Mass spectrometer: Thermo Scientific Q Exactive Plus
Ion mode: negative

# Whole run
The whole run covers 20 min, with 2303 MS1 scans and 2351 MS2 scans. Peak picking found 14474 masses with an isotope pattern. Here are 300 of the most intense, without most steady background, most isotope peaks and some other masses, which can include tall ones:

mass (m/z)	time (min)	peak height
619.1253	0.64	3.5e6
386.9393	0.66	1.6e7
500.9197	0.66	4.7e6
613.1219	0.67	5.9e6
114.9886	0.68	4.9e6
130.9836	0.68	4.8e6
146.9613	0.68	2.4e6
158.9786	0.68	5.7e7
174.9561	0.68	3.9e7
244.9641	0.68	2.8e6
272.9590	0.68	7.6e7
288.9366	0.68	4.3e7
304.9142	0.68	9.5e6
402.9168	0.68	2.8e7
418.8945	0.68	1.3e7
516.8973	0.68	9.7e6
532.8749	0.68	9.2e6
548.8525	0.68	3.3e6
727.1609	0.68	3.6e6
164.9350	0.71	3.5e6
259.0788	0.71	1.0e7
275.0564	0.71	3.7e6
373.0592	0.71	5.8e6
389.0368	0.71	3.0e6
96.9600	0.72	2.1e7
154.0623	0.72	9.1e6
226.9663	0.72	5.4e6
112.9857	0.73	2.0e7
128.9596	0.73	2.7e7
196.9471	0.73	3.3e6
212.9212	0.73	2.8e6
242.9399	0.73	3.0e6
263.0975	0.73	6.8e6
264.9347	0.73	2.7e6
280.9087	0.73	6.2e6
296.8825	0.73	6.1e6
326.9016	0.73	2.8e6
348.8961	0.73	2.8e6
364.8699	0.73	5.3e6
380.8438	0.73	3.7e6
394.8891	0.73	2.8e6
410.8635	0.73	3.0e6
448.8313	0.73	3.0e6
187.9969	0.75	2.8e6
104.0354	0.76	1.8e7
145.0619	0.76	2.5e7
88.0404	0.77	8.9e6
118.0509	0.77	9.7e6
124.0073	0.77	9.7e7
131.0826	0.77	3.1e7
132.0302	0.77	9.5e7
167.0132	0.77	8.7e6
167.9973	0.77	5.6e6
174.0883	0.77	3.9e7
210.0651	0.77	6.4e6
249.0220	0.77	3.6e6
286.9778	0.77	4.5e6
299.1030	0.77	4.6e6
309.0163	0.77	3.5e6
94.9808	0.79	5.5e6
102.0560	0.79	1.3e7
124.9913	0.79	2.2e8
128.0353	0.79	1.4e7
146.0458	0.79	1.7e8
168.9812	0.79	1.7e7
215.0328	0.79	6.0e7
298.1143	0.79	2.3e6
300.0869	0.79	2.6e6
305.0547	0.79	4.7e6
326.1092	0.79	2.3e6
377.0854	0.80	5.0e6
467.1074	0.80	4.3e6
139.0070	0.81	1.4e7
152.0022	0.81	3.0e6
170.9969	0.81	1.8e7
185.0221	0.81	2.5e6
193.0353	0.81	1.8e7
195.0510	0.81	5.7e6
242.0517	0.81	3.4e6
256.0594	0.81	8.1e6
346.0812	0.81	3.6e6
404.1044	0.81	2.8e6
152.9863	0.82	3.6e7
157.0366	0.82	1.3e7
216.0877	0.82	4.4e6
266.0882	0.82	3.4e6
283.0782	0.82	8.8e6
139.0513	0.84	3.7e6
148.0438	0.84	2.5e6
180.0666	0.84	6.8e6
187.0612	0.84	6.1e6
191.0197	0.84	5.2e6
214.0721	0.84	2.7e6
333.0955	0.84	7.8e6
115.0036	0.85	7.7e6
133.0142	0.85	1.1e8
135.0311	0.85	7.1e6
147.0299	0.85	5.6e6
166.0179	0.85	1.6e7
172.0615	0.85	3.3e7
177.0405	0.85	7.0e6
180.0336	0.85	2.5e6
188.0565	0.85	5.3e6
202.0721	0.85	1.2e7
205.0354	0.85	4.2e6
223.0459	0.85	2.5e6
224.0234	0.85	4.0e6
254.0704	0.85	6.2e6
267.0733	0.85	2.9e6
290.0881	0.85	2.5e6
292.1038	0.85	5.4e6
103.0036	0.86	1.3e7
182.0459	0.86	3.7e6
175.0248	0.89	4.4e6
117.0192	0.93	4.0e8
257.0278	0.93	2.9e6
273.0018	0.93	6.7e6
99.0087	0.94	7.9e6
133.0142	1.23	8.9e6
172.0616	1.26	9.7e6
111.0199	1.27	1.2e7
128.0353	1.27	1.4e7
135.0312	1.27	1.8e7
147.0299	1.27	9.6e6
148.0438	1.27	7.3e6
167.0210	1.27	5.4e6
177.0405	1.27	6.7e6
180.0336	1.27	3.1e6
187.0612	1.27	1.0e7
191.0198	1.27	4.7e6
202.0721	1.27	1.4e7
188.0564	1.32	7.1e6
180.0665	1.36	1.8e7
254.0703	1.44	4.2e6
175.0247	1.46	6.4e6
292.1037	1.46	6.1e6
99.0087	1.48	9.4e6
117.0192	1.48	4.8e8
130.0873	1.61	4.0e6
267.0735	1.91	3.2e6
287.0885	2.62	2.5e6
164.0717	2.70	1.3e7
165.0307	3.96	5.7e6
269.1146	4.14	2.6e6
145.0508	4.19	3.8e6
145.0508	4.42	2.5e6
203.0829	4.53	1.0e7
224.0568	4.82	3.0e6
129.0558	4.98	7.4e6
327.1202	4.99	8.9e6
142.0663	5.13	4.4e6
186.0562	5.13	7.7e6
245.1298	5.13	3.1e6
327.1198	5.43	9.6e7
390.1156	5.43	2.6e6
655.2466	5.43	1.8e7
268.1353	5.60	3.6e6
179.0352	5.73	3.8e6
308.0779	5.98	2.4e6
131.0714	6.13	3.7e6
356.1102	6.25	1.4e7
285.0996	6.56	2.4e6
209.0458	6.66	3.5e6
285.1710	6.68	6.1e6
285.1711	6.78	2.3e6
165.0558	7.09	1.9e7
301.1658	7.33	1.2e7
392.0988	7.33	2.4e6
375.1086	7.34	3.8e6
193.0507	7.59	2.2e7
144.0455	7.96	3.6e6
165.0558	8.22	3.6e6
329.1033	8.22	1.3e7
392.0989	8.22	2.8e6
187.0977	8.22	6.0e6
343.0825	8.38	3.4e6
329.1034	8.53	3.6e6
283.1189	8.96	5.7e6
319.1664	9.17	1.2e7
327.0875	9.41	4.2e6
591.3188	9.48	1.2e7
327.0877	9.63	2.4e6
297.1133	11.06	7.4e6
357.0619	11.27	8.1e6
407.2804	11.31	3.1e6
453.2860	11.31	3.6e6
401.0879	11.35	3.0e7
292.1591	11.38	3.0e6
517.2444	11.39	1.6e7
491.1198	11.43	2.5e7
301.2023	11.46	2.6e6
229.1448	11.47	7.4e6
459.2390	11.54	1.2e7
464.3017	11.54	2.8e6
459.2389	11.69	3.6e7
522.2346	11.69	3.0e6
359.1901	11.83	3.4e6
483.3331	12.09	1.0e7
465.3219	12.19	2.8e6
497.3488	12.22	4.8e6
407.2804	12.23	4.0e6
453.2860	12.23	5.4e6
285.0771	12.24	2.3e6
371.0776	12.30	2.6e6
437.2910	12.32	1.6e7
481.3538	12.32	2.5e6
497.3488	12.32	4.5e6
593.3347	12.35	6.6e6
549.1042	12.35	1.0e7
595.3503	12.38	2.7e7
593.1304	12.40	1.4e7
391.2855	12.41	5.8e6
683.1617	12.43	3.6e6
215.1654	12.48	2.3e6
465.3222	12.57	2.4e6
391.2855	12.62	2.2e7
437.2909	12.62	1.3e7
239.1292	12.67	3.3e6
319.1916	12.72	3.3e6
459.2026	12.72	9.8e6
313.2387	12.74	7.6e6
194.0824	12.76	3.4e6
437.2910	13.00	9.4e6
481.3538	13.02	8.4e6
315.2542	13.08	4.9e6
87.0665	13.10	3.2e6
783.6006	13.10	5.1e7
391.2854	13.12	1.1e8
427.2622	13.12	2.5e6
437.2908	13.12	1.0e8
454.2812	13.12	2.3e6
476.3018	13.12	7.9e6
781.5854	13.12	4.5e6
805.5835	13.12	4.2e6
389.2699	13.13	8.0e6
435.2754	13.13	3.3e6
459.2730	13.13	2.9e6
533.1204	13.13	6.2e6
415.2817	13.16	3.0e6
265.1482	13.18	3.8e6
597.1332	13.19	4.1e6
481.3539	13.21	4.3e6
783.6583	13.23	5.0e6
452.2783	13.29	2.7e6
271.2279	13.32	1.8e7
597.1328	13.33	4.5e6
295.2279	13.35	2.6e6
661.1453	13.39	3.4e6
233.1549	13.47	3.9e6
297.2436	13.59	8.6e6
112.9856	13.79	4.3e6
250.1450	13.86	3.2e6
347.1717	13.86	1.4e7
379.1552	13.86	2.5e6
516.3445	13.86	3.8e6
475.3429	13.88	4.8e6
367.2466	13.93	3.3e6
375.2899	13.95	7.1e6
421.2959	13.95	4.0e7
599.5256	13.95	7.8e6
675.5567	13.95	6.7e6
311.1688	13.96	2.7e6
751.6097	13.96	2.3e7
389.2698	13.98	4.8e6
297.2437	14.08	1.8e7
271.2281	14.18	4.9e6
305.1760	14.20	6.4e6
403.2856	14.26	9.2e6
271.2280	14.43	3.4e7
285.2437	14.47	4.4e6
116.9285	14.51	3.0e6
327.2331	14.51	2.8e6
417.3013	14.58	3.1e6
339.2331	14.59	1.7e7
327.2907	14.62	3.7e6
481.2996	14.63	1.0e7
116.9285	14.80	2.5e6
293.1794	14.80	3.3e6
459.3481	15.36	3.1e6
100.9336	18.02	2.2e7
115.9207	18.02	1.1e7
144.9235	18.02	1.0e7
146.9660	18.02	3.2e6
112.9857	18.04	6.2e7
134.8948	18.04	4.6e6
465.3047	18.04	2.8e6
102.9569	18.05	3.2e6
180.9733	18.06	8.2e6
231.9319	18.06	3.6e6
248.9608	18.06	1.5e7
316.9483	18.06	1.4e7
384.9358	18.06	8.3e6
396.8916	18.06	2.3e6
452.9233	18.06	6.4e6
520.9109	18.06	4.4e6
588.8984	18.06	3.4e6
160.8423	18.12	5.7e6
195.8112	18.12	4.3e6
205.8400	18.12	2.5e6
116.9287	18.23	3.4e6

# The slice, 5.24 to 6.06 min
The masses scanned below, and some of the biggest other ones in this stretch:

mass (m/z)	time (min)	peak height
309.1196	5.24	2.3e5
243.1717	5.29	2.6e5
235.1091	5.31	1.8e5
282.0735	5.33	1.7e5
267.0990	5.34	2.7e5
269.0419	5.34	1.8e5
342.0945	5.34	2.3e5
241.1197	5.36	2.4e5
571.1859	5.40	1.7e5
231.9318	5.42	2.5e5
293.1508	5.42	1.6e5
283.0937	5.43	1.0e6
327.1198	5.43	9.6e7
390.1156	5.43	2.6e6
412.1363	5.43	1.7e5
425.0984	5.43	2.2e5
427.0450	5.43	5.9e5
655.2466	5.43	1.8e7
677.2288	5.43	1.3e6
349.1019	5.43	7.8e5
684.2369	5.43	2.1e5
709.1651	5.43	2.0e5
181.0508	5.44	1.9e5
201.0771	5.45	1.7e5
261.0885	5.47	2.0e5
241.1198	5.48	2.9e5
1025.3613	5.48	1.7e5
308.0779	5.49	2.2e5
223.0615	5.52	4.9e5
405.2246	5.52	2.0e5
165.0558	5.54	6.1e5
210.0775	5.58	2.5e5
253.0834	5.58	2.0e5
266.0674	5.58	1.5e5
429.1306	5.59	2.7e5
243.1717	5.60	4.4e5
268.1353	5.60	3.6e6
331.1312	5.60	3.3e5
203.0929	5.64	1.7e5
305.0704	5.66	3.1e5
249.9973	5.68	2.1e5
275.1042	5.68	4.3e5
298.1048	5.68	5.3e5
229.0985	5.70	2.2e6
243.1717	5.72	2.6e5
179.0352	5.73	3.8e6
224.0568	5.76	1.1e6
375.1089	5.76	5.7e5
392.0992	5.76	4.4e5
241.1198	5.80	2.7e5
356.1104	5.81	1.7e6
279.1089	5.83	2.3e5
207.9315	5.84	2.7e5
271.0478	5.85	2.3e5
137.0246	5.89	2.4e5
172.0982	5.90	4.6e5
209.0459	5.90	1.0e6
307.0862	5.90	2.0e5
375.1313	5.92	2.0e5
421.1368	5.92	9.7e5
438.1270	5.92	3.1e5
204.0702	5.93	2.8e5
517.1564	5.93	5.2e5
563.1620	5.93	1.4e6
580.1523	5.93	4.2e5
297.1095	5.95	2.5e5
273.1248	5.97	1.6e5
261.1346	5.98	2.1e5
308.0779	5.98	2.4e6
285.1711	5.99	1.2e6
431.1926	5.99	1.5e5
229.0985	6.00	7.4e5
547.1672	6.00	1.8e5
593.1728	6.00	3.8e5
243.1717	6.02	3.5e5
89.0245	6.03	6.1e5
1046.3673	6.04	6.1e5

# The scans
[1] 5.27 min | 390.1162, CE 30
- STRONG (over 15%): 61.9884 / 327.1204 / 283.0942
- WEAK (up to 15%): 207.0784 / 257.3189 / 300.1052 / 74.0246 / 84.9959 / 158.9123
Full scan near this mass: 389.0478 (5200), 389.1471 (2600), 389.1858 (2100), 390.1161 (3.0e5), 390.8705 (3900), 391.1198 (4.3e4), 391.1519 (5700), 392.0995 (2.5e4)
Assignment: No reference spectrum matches. Formula candidates: C14H20N3O10- 0.55; C12H25NO11P- 0.31.

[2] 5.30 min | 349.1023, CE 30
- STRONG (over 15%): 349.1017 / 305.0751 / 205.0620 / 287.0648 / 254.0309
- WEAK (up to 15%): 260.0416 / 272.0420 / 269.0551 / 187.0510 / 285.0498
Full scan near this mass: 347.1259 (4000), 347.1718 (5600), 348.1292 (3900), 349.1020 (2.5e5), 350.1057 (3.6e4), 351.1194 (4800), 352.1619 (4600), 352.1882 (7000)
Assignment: Likely formula C14H20N2O7 ([M+Na-2H]-, ion C14H18N2NaO7-). This ion alone may not settle the call.
Assigned peaks: 349.1017 precursor; 305.0751 C12H14N2NaO6- loss of C2H4O; 287.0648 C12H12N2NaO5- loss of C2H6O2; 260.0416 C10H9N2NaO5-•; 254.0309 C10H8NO7- loss of C4H10NNa; 205.0620 C10H9N2O3- loss of C4H9NaO4; 187.0510 C10H7N2O2-

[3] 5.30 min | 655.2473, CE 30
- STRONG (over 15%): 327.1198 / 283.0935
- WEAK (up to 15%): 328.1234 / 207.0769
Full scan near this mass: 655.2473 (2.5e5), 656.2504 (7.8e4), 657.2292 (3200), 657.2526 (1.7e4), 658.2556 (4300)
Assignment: Appears at about the same time as scan 2, and together they fit one molecule, C14H20N2O7, as [M+Na-2H]- there and [2M-H]- here. Going by this scan only: Possibly a dimer of the ion at 327.1198. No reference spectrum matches. Formula candidates: C28H39N4O14- 0.25.

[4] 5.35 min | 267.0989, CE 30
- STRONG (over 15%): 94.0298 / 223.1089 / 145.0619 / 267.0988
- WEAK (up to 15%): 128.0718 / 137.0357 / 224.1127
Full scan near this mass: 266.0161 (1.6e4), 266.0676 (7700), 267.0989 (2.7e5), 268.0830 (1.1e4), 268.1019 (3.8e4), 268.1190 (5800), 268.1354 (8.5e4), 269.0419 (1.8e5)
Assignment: The ion is C12H15N2O5-. Likely class: Carboxylic acids and derivatives.
Assigned peaks: 267.0988 precursor; 223.1089 C11H15N2O3- loss of CO2; 145.0619 C5H9N2O3- loss of C7H6O2; 128.0718 C6H10NO2- loss of C6H5NO3; 94.0298 C5H4NO- loss of C7H11NO4

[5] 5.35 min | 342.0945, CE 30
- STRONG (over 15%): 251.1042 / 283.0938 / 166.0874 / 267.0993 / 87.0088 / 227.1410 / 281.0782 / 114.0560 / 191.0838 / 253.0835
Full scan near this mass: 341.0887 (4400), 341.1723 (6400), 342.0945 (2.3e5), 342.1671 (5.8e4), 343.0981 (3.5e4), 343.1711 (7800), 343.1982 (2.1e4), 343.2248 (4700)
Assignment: Best formula C13H17N3O8 as [M-H]-; not identified further.
Assigned peaks: 283.0938 C12H15N2O6- loss of CHNO2; 281.0782 C12H13N2O6- loss of CH3NO2; 267.0993 C12H15N2O5- loss of CHNO3; 253.0835 C11H13N2O5- loss of C2H3NO3; 251.1042 C12H15N2O4- loss of CHNO4; 166.0874 C9H12NO2- loss of C4H4N2O6; 114.0560 C5H8NO2-; 87.0088 C3H3O3-

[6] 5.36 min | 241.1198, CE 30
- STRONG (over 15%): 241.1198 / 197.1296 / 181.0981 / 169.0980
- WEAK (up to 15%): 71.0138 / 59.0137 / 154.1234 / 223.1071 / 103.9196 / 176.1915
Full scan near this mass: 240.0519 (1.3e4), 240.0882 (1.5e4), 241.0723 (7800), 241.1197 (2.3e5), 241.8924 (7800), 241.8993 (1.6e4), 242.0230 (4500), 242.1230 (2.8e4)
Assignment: The ion is C11H17N2O4-.
Assigned peaks: 241.1198 precursor; 197.1296 C10H17N2O2- loss of CO2; 181.0981 C9H13N2O2- loss of C2H4O2; 169.0980 C8H13N2O2- loss of C3H4O2; 154.1234 C9H16NO- loss of C2HNO3; 71.0138 C3H3O2- loss of C8H14N2O2; 59.0137 C2H3O2- loss of C9H14N2O2

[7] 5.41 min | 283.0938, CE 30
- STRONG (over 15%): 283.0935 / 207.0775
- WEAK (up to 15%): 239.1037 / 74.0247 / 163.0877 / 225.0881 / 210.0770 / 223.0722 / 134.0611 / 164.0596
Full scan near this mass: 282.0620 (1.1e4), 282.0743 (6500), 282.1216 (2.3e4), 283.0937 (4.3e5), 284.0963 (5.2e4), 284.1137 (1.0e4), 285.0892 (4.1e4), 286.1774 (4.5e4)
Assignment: The ion is C12H15N2O6-. Likely class: Carboxylic acids and derivatives.
Assigned peaks: 283.0935 precursor; 239.1037 C11H15N2O4- loss of CO2; 225.0881 C10H13N2O4- loss of C2H2O2; 223.0722 C10H11N2O4- loss of C2H4O2; 210.0770 C10H12NO4- loss of C2H3NO2; 207.0775 C10H11N2O3- loss of C2H4O3; 163.0877 C9H11N2O- loss of C3H4O5; 134.0611 C8H8NO- loss of C4H7NO5; 74.0247 C2H4NO2-

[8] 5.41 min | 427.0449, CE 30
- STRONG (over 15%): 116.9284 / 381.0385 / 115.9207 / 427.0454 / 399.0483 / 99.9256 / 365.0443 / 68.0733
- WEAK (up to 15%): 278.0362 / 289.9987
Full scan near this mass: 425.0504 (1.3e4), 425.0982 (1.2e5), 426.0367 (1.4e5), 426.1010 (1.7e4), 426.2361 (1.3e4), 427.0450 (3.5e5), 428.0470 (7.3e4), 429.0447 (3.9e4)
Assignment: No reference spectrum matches. Formula: undetermined. Losses from the precursor: CO to 399.0483, CH2O2 to 381.0385.

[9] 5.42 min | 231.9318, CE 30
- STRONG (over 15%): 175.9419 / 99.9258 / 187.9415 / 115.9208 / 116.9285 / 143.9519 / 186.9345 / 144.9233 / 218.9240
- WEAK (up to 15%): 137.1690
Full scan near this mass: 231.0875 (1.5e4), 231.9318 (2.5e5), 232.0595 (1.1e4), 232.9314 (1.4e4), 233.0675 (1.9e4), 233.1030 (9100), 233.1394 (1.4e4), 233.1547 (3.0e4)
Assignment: Reads as inorganic or metal-containing ion.

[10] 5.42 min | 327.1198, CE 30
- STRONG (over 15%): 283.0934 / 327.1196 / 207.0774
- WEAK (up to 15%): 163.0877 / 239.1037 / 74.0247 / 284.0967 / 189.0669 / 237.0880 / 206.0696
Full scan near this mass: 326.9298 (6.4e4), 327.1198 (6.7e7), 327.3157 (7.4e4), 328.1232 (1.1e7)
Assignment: Elutes with scan 2, and the two masses fit one molecule, C14H20N2O7, as [M+Na-2H]- there and [M-H]- here. That would make the ion C14H19N2O7-.
Assigned peaks: 327.1196 precursor; 283.0934 C12H15N2O6- loss of C2H4O; 239.1037 C11H15N2O4- loss of C3H4O3; 237.0880 C11H13N2O4- loss of C3H6O3; 207.0774 C10H11N2O3- loss of C4H8O4; 189.0669 C10H9N2O2- loss of C4H10O5; 163.0877 C9H11N2O- loss of C5H8O6; 74.0247 C2H4NO2-
Chance of each structure for C14H20N2O7 [M-H]-: 0.23 COC1=C(NC(C(=O)O)C(C)O)CC(CO)=CC1=NCC(=O)O; 0.77 none of these

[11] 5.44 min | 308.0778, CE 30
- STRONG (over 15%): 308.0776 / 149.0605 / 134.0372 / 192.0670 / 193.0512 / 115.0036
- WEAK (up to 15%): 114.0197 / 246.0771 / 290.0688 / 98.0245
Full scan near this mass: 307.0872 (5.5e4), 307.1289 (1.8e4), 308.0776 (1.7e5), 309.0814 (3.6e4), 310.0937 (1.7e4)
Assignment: Likely formula C14H15NO7 ([M-H]-, ion C14H14NO7-).
Assigned peaks: 308.0776 precursor; 246.0771 C13H12NO4- loss of CH2O3; 193.0512 C10H9O4- loss of C4H5NO3; 192.0670 C10H10NO3- loss of C4H4O4; 149.0605 C9H9O2- loss of C5H5NO5; 134.0372 C8H6O2-•; 115.0036 C4H3O4- loss of C10H11NO3; 114.0197 C4H4NO3- loss of C10H10O4; 98.0245 C4H4NO2-
Chance of each structure for C14H15NO7 [M-H]-: 0.13 COc1ccc(C=CC(=O)NC(CC(=O)O)C(=O)O)c(O)c1 (in silico); 0.05 Feruloylaspartic acid, COc1cc(C=CC(=O)NC(CC(=O)O)C(=O)O)ccc1O; 0.82 none of these

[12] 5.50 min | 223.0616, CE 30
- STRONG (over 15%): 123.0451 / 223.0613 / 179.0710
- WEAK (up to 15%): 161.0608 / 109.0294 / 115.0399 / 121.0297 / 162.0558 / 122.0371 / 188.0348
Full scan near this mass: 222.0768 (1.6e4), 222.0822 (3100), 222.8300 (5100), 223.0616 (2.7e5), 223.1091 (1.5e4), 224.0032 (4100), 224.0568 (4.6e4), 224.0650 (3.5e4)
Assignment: Likely formula C11H12O5 ([M-H]-, ion C11H11O5-).
Assigned peaks: 223.0613 precursor; 179.0710 C10H11O3- loss of CO2; 161.0608 C10H9O2- loss of CH2O3; 123.0451 C7H7O2- loss of C4H4O3; 121.0297 C7H5O2- loss of C4H6O3; 115.0399 C5H7O3- loss of C6H4O2; 109.0294 C6H5O2- loss of C5H6O3
Chance of each structure for C11H12O5 [M-H]-: 0.18 4-(2,4-dihydroxy-6-methylphenyl)-4-oxobutanoic acid, Cc1cc(O)cc(O)c1C(=O)CCC(=O)O; 0.06 O=C(O)CCC(=O)Cc1cc(O)cc(O)c1 (in silico); 0.76 none of these

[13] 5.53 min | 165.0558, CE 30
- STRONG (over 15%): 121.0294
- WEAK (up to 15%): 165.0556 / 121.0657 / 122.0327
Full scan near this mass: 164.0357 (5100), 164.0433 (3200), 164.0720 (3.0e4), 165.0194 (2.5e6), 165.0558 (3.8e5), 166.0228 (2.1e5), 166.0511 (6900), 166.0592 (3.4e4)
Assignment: The ion is C9H9O3-.
Assigned peaks: 165.0556 precursor; 121.0657 C8H9O- loss of CO2; 121.0294 C7H5O2- loss of C2H4O

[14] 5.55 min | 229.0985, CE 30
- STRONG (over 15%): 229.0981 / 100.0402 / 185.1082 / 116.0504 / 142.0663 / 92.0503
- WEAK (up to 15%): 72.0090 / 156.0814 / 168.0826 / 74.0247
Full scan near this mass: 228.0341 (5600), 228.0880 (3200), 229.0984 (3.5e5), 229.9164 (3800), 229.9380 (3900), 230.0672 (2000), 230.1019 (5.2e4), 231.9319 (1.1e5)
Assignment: C13H14N2O2, seen as [M-H]-. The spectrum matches Tetrahydroharman-3-carboxylic acid, CC1NC(C(=O)O)Cc2c1[nH]c1ccccc21 (MSI level 2).
Assigned peaks: 229.0981 precursor; 185.1082 C12H13N2- loss of CO2; 168.0826 C12H10N- loss of CH3NO2; 156.0814 C11H10N- loss of C2H3NO2; 142.0663 C10H8N- loss of C3H5NO2; 116.0504 C8H6N- loss of C5H7NO2; 100.0402 C4H6NO2- loss of C9H7N; 92.0503 C6H6N- loss of C7H7NO2; 74.0247 C2H4NO2- glycinate; 72.0090 C2H2NO2- loss of C11H11N

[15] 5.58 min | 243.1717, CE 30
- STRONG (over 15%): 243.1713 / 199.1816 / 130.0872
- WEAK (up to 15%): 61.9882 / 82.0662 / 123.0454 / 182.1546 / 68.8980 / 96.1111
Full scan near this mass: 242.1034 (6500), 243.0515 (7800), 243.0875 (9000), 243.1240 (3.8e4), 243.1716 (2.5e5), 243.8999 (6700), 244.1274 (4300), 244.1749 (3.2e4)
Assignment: The ion is C12H23N2O3-.
Assigned peaks: 243.1713 precursor; 199.1816 C11H23N2O- loss of CO2; 182.1546 C11H20NO- loss of CH3NO2; 130.0872 C6H12NO2- loss of C6H11NO; 123.0454 C7H7O2-; 82.0662 C5H8N- loss of C7H15NO3

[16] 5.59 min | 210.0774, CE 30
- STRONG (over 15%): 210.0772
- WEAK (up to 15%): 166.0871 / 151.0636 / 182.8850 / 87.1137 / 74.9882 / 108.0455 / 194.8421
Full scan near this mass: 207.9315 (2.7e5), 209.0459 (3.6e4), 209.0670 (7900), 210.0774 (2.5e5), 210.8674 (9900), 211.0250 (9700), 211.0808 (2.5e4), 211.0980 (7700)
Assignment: Ion formula probably C10H12NO4-.

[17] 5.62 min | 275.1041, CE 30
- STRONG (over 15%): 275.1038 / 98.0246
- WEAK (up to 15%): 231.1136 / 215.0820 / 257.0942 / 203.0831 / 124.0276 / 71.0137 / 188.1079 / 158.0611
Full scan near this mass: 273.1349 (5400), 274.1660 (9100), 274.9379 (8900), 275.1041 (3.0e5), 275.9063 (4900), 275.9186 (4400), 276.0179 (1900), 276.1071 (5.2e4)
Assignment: Elutes with scan 14, and together they fit one molecule, C13H14N2O2, as [M-H]- there and [M+HCOO]- here. The ion is then C14H15N2O4-.
Assigned peaks: 275.1038 precursor; 231.1136 C13H15N2O2- loss of CO2; 215.0820 C12H11N2O2- loss of C2H4O2; 203.0831 C11H11N2O2- loss of C3H4O2; 188.1079 C12H14NO- loss of C2HNO3; 158.0611 C10H8NO- loss of C4H7NO3; 124.0276 C5H4N2O2-•; 98.0246 C4H4NO2- loss of C10H11NO2; 71.0137 C3H3O2-

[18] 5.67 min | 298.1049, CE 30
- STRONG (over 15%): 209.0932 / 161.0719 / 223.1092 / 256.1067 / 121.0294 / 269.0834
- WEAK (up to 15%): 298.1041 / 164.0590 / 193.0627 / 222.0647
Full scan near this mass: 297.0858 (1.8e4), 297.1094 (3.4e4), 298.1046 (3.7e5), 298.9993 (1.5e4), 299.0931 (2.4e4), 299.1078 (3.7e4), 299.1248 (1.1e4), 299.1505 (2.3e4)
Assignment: Ion C12H16N3O6-; neutral C12H17N3O6, RDBE 6; structure open.
Assigned peaks: 298.1041 precursor; 256.1067 C11H16N2O5-•; 223.1092 C11H15N2O3- loss of CHNO3; 209.0932 C10H13N2O3- loss of C2H3NO3; 193.0627 C9H9N2O3- loss of C3H7NO3; 164.0590 C8H8N2O2-•; 161.0719 C9H9N2O- loss of C3H7NO5; 121.0294 C7H5O2- loss of C5H11N3O4

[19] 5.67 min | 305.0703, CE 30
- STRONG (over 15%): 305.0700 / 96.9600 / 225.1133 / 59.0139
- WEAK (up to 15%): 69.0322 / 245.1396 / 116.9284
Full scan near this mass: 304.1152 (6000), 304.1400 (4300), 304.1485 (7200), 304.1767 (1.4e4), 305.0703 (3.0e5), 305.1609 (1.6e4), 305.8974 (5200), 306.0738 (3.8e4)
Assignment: Likely formula C12H18O7S ([M-H]-, ion C12H17O7S-).
Assigned peaks: 305.0700 precursor; 225.1133 C12H17O4- loss of SO3; 96.9600 HO4S-; 59.0139 C2H3O2-

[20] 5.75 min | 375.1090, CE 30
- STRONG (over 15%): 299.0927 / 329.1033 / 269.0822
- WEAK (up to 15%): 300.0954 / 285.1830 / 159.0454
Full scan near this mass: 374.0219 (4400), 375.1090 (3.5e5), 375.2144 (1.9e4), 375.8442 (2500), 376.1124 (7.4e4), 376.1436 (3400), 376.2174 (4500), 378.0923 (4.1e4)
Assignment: The ion is C19H19O8-.
Assigned peaks: 329.1033 C18H17O6- loss of CH2O2; 299.0927 C17H15O5- loss of C2H4O3; 269.0822 C16H13O4- loss of C3H6O4

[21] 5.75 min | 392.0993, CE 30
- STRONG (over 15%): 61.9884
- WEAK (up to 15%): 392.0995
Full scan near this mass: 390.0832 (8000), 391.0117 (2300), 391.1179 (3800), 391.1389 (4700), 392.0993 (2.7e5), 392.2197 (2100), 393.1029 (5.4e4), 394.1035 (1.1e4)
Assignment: Ion formula probably C18H18NO9-. This ion alone may not settle the call.

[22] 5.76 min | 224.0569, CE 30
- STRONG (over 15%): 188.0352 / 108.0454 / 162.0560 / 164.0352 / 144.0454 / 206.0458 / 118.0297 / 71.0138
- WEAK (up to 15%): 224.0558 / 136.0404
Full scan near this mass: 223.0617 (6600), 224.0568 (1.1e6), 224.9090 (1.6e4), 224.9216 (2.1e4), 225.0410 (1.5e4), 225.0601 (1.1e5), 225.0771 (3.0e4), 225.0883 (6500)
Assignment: The ion is C10H10NO5-.
Assigned peaks: 224.0558 precursor; 206.0458 C10H8NO4- loss of H2O; 188.0352 C10H6NO3- loss of 2 H2O; 164.0352 C8H6NO3- loss of C2H4O2; 162.0560 C9H8NO2- loss of CH2O3; 144.0454 C9H6NO- loss of CH4O4; 136.0404 C7H6NO2- loss of C3H4O3; 118.0297 C7H4NO- loss of C3H6O4; 108.0454 C6H6NO- loss of C4H4O4; 71.0138 C3H3O2- loss of C7H7NO3

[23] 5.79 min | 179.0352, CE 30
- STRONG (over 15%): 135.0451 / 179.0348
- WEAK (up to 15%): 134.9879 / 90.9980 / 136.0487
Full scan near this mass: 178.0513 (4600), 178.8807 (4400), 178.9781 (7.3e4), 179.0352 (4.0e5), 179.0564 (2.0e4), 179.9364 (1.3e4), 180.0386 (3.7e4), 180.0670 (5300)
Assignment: Likely formula C9H8O4 ([M-H]-, ion C9H7O4-).
Assigned peaks: 179.0348 precursor; 135.0451 C8H7O2- loss of CO2

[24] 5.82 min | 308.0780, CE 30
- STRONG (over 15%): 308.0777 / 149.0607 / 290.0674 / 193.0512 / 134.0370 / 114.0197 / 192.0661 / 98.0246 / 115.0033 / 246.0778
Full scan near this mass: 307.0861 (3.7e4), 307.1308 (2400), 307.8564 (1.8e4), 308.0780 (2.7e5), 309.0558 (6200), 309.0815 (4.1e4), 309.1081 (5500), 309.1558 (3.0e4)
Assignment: Likely formula C14H15NO7 ([M-H]-, ion C14H14NO7-).
Assigned peaks: 308.0777 precursor; 290.0674 C14H12NO6- loss of H2O; 246.0778 C13H12NO4- loss of CH2O3; 193.0512 C10H9O4- loss of C4H5NO3; 192.0661 C10H10NO3- loss of C4H4O4; 149.0607 C9H9O2- loss of C5H5NO5; 134.0370 C8H6O2-•; 115.0033 C4H3O4- loss of C10H11NO3; 114.0197 C4H4NO3- loss of C10H10O4; 98.0246 C4H4NO2-
Chance of each structure for C14H15NO7 [M-H]-: 0.13 COc1ccc(C=CC(=O)NC(CC(=O)O)C(=O)O)c(O)c1 (in silico); 0.05 Feruloylaspartic acid, COc1cc(C=CC(=O)NC(CC(=O)O)C(=O)O)ccc1O; 0.82 none of these

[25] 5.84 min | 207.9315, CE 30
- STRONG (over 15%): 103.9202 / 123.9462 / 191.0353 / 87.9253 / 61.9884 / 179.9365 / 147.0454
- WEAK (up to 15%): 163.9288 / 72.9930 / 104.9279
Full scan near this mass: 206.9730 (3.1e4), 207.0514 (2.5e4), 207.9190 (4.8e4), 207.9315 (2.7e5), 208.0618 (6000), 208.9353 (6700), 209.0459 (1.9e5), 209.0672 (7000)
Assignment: Reads as inorganic or metal-containing ion.

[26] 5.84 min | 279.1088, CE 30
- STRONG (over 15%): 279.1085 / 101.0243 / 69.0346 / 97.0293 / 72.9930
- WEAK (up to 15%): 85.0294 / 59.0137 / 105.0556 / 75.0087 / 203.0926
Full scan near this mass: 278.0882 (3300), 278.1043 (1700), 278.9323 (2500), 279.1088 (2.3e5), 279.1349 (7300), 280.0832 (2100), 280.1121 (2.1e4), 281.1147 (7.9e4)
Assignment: The ion is C11H19O8-.
Assigned peaks: 279.1085 precursor; 203.0926 C9H15O5- loss of C2H4O3; 105.0556 C4H9O3- loss of C7H10O5; 101.0243 C4H5O3- loss of C7H14O5; 97.0293 C5H5O2- loss of C6H14O6; 85.0294 C4H5O2- loss of C7H14O6; 75.0087 C2H3O3-; 72.9930 C2HO3-; 69.0346 C4H5O-; 59.0137 C2H3O2-

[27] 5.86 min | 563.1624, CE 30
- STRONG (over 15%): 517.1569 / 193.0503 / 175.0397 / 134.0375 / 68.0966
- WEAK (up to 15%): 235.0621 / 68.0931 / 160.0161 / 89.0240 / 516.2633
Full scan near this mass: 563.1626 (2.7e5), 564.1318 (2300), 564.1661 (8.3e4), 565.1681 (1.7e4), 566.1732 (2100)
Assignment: The ion is C23H31O16-.
Assigned peaks: 517.1569 C22H29O14- loss of CH2O2; 193.0503 C10H9O4-; 175.0397 C10H7O3-; 134.0375 C8H6O2-•; 89.0240 C3H5O3-

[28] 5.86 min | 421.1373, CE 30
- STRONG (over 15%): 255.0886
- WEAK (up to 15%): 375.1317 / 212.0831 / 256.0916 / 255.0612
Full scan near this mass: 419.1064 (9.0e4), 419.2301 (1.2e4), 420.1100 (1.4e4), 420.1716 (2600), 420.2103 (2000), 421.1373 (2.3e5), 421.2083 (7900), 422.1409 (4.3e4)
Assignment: The ion is C18H21N4O8-.
Assigned peaks: 375.1317 C17H19N4O6- loss of CH2O2; 255.0886 C13H11N4O2- loss of C5H10O6; 212.0831 C12H10N3O-

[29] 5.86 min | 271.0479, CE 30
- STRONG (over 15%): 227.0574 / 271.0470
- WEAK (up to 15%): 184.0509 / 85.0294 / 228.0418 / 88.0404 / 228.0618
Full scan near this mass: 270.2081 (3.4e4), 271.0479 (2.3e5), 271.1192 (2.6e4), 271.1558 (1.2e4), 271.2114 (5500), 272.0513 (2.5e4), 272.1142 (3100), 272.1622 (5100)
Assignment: The ion is C12H7N4O4-.
Assigned peaks: 271.0470 precursor; 228.0418 C11H6N3O3- loss of HNCO; 227.0574 C11H7N4O2- loss of CO2; 184.0509 C10H6N3O- loss of C2HNO3

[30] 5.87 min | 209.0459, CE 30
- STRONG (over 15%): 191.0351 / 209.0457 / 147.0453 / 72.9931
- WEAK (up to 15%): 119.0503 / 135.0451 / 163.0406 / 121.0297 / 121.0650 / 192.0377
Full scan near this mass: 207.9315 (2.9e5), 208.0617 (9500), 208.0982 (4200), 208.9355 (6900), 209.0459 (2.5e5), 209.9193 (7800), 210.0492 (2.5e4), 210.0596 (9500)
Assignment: The ion is C10H9O5-.
Assigned peaks: 209.0457 precursor; 191.0351 C10H7O4- loss of H2O; 163.0406 C9H7O3- loss of CH2O2; 147.0453 C9H7O2- loss of CH2O3; 135.0451 C8H7O2- loss of C2H2O3; 121.0650 C8H9O- loss of C2O4; 121.0297 C7H5O2- loss of C3H4O3; 119.0503 C8H7O- loss of C2H2O4; 72.9931 C2HO3- loss of C8H8O2

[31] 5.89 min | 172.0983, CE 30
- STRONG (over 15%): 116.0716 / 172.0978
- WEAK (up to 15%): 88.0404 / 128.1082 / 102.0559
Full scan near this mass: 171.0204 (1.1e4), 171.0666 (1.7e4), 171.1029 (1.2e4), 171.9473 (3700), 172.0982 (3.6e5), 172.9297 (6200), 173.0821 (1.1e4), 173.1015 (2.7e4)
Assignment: Likely formula C8H15NO3 ([M-H]-, ion C8H14NO3-).
Assigned peaks: 172.0978 precursor; 128.1082 C7H14NO- loss of CO2; 116.0716 C5H10NO2- loss of C3H4O; 102.0559 C4H8NO2- loss of C4H6O; 88.0404 C3H6NO2- loss of C5H8O
Chance of each structure for C8H15NO3 [M-H]-: 0.32 3-methyl-2-(propanoylamino)butanoic acid, CCC(=O)NC(C(=O)O)C(C)C; 0.68 none of these

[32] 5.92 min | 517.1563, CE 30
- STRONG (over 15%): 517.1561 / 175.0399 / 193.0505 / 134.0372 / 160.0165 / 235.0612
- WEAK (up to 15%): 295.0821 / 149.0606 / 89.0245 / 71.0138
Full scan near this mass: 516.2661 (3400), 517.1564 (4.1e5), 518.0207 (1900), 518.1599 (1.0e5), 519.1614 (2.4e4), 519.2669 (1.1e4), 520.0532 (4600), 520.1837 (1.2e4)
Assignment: Comes out with scan 27, and the two masses fit one molecule, C22H30O14, as [M+HCOO]- there and [M-H]- here. So this ion is probably C22H29O14-.
Assigned peaks: 517.1561 precursor; 295.0821 C14H15O7-; 235.0612 C12H11O5-; 193.0505 C10H9O4-; 175.0399 C10H7O3-; 149.0606 C9H9O2-; 134.0372 C8H6O2-•; 89.0245 C3H5O3-; 71.0138 C3H3O2-

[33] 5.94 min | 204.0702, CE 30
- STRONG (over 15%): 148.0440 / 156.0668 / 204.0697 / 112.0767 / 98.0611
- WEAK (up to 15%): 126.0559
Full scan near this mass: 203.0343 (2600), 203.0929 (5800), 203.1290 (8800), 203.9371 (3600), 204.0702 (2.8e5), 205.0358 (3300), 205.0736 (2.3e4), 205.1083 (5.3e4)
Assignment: The ion is C8H14NO3S-. Likely class: Carboxylic acids and derivatives.
Assigned peaks: 204.0697 precursor; 156.0668 C7H10NO3- loss of CH4S; 148.0440 C5H10NO2S- loss of C3H4O; 126.0559 C6H8NO2- loss of C2H6OS; 112.0767 C6H10NO- loss of C2H4O2S; 98.0611 C5H8NO- loss of C3H6O2S

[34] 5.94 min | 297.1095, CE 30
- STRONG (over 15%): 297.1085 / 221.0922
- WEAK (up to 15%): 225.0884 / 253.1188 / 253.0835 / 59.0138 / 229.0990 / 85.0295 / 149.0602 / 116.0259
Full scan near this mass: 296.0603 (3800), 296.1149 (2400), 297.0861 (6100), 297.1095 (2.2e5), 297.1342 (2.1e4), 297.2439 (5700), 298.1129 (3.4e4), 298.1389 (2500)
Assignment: Ion formula probably C13H17N2O6-.
Assigned peaks: 297.1085 precursor; 253.1188 C12H17N2O4- loss of CO2; 253.0835 C11H13N2O5- loss of C2H4O; 225.0884 C10H13N2O4- loss of C3H4O2; 221.0922 C11H13N2O3- loss of C2H4O3; 149.0602 C9H9O2- loss of C4H8N2O4; 85.0295 C4H5O2-; 59.0138 C2H3O2-

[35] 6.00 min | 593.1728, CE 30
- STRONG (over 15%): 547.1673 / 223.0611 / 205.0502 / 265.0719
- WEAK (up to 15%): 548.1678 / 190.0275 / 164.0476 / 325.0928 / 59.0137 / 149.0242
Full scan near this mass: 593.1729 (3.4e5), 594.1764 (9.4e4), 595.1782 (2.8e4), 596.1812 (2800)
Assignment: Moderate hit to Sibiricose A1, COc1cc(C=CC(=O)OCC2OC(OC3(CO)OC(CO)C(O)C3O)C(O)C(O)C2O)cc(OC)c1O; C23H32O15 as [M+HCOO]-. The formula is firmer than the structure.
Assigned peaks: 547.1673 C23H31O15- loss of CH2O2; 325.0928 C15H17O8-; 265.0719 C13H13O6-; 223.0611 C11H11O5-; 205.0502 C11H9O4-; 190.0275 C10H6O4-•; 149.0242 C8H5O3-

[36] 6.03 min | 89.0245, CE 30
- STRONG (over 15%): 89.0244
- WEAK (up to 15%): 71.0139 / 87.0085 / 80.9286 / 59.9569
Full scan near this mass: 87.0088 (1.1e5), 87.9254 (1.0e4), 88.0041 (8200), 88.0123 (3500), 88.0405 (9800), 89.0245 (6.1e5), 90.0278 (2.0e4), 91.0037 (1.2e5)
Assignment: Tentatively Dihydroxyacetone, O=C(CO)CO or a related isomer (C3H6O3, [M-H]-).

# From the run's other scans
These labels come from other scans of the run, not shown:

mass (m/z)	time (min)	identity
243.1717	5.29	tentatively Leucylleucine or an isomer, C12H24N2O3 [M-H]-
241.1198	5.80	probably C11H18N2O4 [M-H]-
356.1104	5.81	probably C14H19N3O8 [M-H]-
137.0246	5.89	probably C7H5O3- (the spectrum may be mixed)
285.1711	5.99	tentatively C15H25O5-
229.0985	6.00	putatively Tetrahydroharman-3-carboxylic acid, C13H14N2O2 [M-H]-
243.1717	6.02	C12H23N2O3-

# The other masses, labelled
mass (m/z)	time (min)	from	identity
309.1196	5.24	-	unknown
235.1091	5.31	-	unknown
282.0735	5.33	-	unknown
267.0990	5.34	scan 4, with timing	C12H15N2O5-, probably an in-source fragment of the molecule that gives 342.0945 (C13H17N3O8)
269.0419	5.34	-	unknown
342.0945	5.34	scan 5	probably C13H17N3O8 [M-H]-
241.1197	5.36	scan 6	C11H17N2O4-
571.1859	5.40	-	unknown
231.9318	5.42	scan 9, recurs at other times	probably an inorganic or metal-containing ion (perhaps background, or a peak's tail)
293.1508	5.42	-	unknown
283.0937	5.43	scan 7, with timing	C12H15N2O6-, probably an in-source fragment of the molecule that gives 327.1198 (C14H20N2O7)
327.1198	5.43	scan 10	probably C14H20N2O7 [M-H]-
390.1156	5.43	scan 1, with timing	probably [M+NO3]- of the molecule that gives 327.1198 (C14H20N2O7)
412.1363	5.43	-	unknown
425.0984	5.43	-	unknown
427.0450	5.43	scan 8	unknown
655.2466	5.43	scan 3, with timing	probably [2M-H]- of the molecule that gives 327.1198 (C14H20N2O7)
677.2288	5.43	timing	probably [2M+Na-2H]- of the molecule that gives 327.1198 (C14H20N2O7)
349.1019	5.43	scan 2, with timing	probably [M+Na-2H]- of the molecule that gives 327.1198 (C14H20N2O7)
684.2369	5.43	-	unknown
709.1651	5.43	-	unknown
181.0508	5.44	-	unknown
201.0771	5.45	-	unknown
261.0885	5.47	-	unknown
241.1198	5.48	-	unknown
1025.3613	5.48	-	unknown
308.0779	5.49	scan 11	probably C14H15NO7 [M-H]-
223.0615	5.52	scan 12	probably C11H12O5 [M-H]-
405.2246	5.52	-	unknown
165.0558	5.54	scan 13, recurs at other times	C9H9O3- (perhaps background, or a peak's tail)
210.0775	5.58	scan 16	tentatively C10H12NO4-
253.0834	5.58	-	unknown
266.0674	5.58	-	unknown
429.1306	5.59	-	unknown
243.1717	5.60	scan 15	C12H23N2O3-
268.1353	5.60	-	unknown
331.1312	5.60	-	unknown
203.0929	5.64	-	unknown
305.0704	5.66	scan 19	probably C12H18O7S [M-H]-
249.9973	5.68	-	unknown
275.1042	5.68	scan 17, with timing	probably [M+HCOO]- of the molecule that gives 229.0985 (putatively Tetrahydroharman-3-carboxylic acid)
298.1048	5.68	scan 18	C12H16N3O6-
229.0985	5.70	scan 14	putatively Tetrahydroharman-3-carboxylic acid, C13H14N2O2 [M-H]-
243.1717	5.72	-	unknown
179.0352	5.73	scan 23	probably C9H8O4 [M-H]-
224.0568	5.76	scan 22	C10H10NO5-
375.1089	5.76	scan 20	C19H19O8-
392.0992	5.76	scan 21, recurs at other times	tentatively C18H18NO9- (perhaps background, or a peak's tail)
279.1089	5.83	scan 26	C11H19O8-
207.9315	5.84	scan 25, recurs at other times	probably an inorganic or metal-containing ion (perhaps background, or a peak's tail)
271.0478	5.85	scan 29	C12H7N4O4-
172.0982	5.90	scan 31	probably C8H15NO3 [M-H]-
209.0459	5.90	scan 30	C10H9O5-
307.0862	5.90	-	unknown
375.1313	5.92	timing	probably [M-H]- of the molecule that gives 421.1368 (C17H20N4O6)
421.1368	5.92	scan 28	C18H21N4O8-, which with 375.1313 and 438.1270 fits [M+HCOO]- of C17H20N4O6
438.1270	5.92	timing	probably [M+NO3]- of the molecule that gives 421.1368 (C17H20N4O6)
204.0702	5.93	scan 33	C8H14NO3S-
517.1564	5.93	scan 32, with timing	probably [M-H]- of the molecule that gives 563.1620 (C22H30O14)
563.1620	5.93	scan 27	C23H31O16-, which with 517.1564 and 580.1523 fits [M+HCOO]- of C22H30O14
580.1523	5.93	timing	probably [M+NO3]- of the molecule that gives 563.1620 (C22H30O14)
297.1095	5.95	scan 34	tentatively C13H17N2O6-
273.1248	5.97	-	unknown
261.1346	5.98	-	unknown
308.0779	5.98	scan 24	probably C14H15NO7 [M-H]-
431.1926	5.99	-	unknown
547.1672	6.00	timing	probably [M-H]- of the molecule that gives 593.1728 (tentatively Sibiricose A1 or an isomer)
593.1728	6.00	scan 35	tentatively Sibiricose A1 or an isomer, C23H32O15 [M+HCOO]-
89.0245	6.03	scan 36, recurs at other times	tentatively Dihydroxyacetone or an isomer, C3H6O3 [M-H]- (perhaps background, or a peak's tail)
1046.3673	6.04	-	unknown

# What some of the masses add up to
- At 5.34 min, 2 masses probably come from one molecule, C13H17N3O8: 342.0945 [M-H]- and 267.0990 fragment.
- At 5.43 min, 6 masses probably come from one molecule, C14H20N2O7: 327.1198 [M-H]-, 390.1156 [M+NO3]-, 349.1019 [M+Na-2H]-, 655.2466 [2M-H]-, 677.2288 [2M+Na-2H]- and 283.0937 fragment.
- At 5.70 min, 2 masses probably come from one molecule, putatively Tetrahydroharman-3-carboxylic acid (C13H14N2O2): 229.0985 [M-H]- and 275.1042 [M+HCOO]-.
- At 5.92 min, 3 masses probably come from one molecule, C17H20N4O6: 421.1368 [M+HCOO]-, 375.1313 [M-H]- and 438.1270 [M+NO3]-.
- At 5.93 min, 3 masses probably come from one molecule, C22H30O14: 563.1620 [M+HCOO]-, 517.1564 [M-H]- and 580.1523 [M+NO3]-.
- At 6.00 min, 2 masses probably come from one molecule, tentatively Sibiricose A1 or an isomer (C23H32O15): 593.1728 [M+HCOO]- and 547.1672 [M-H]-.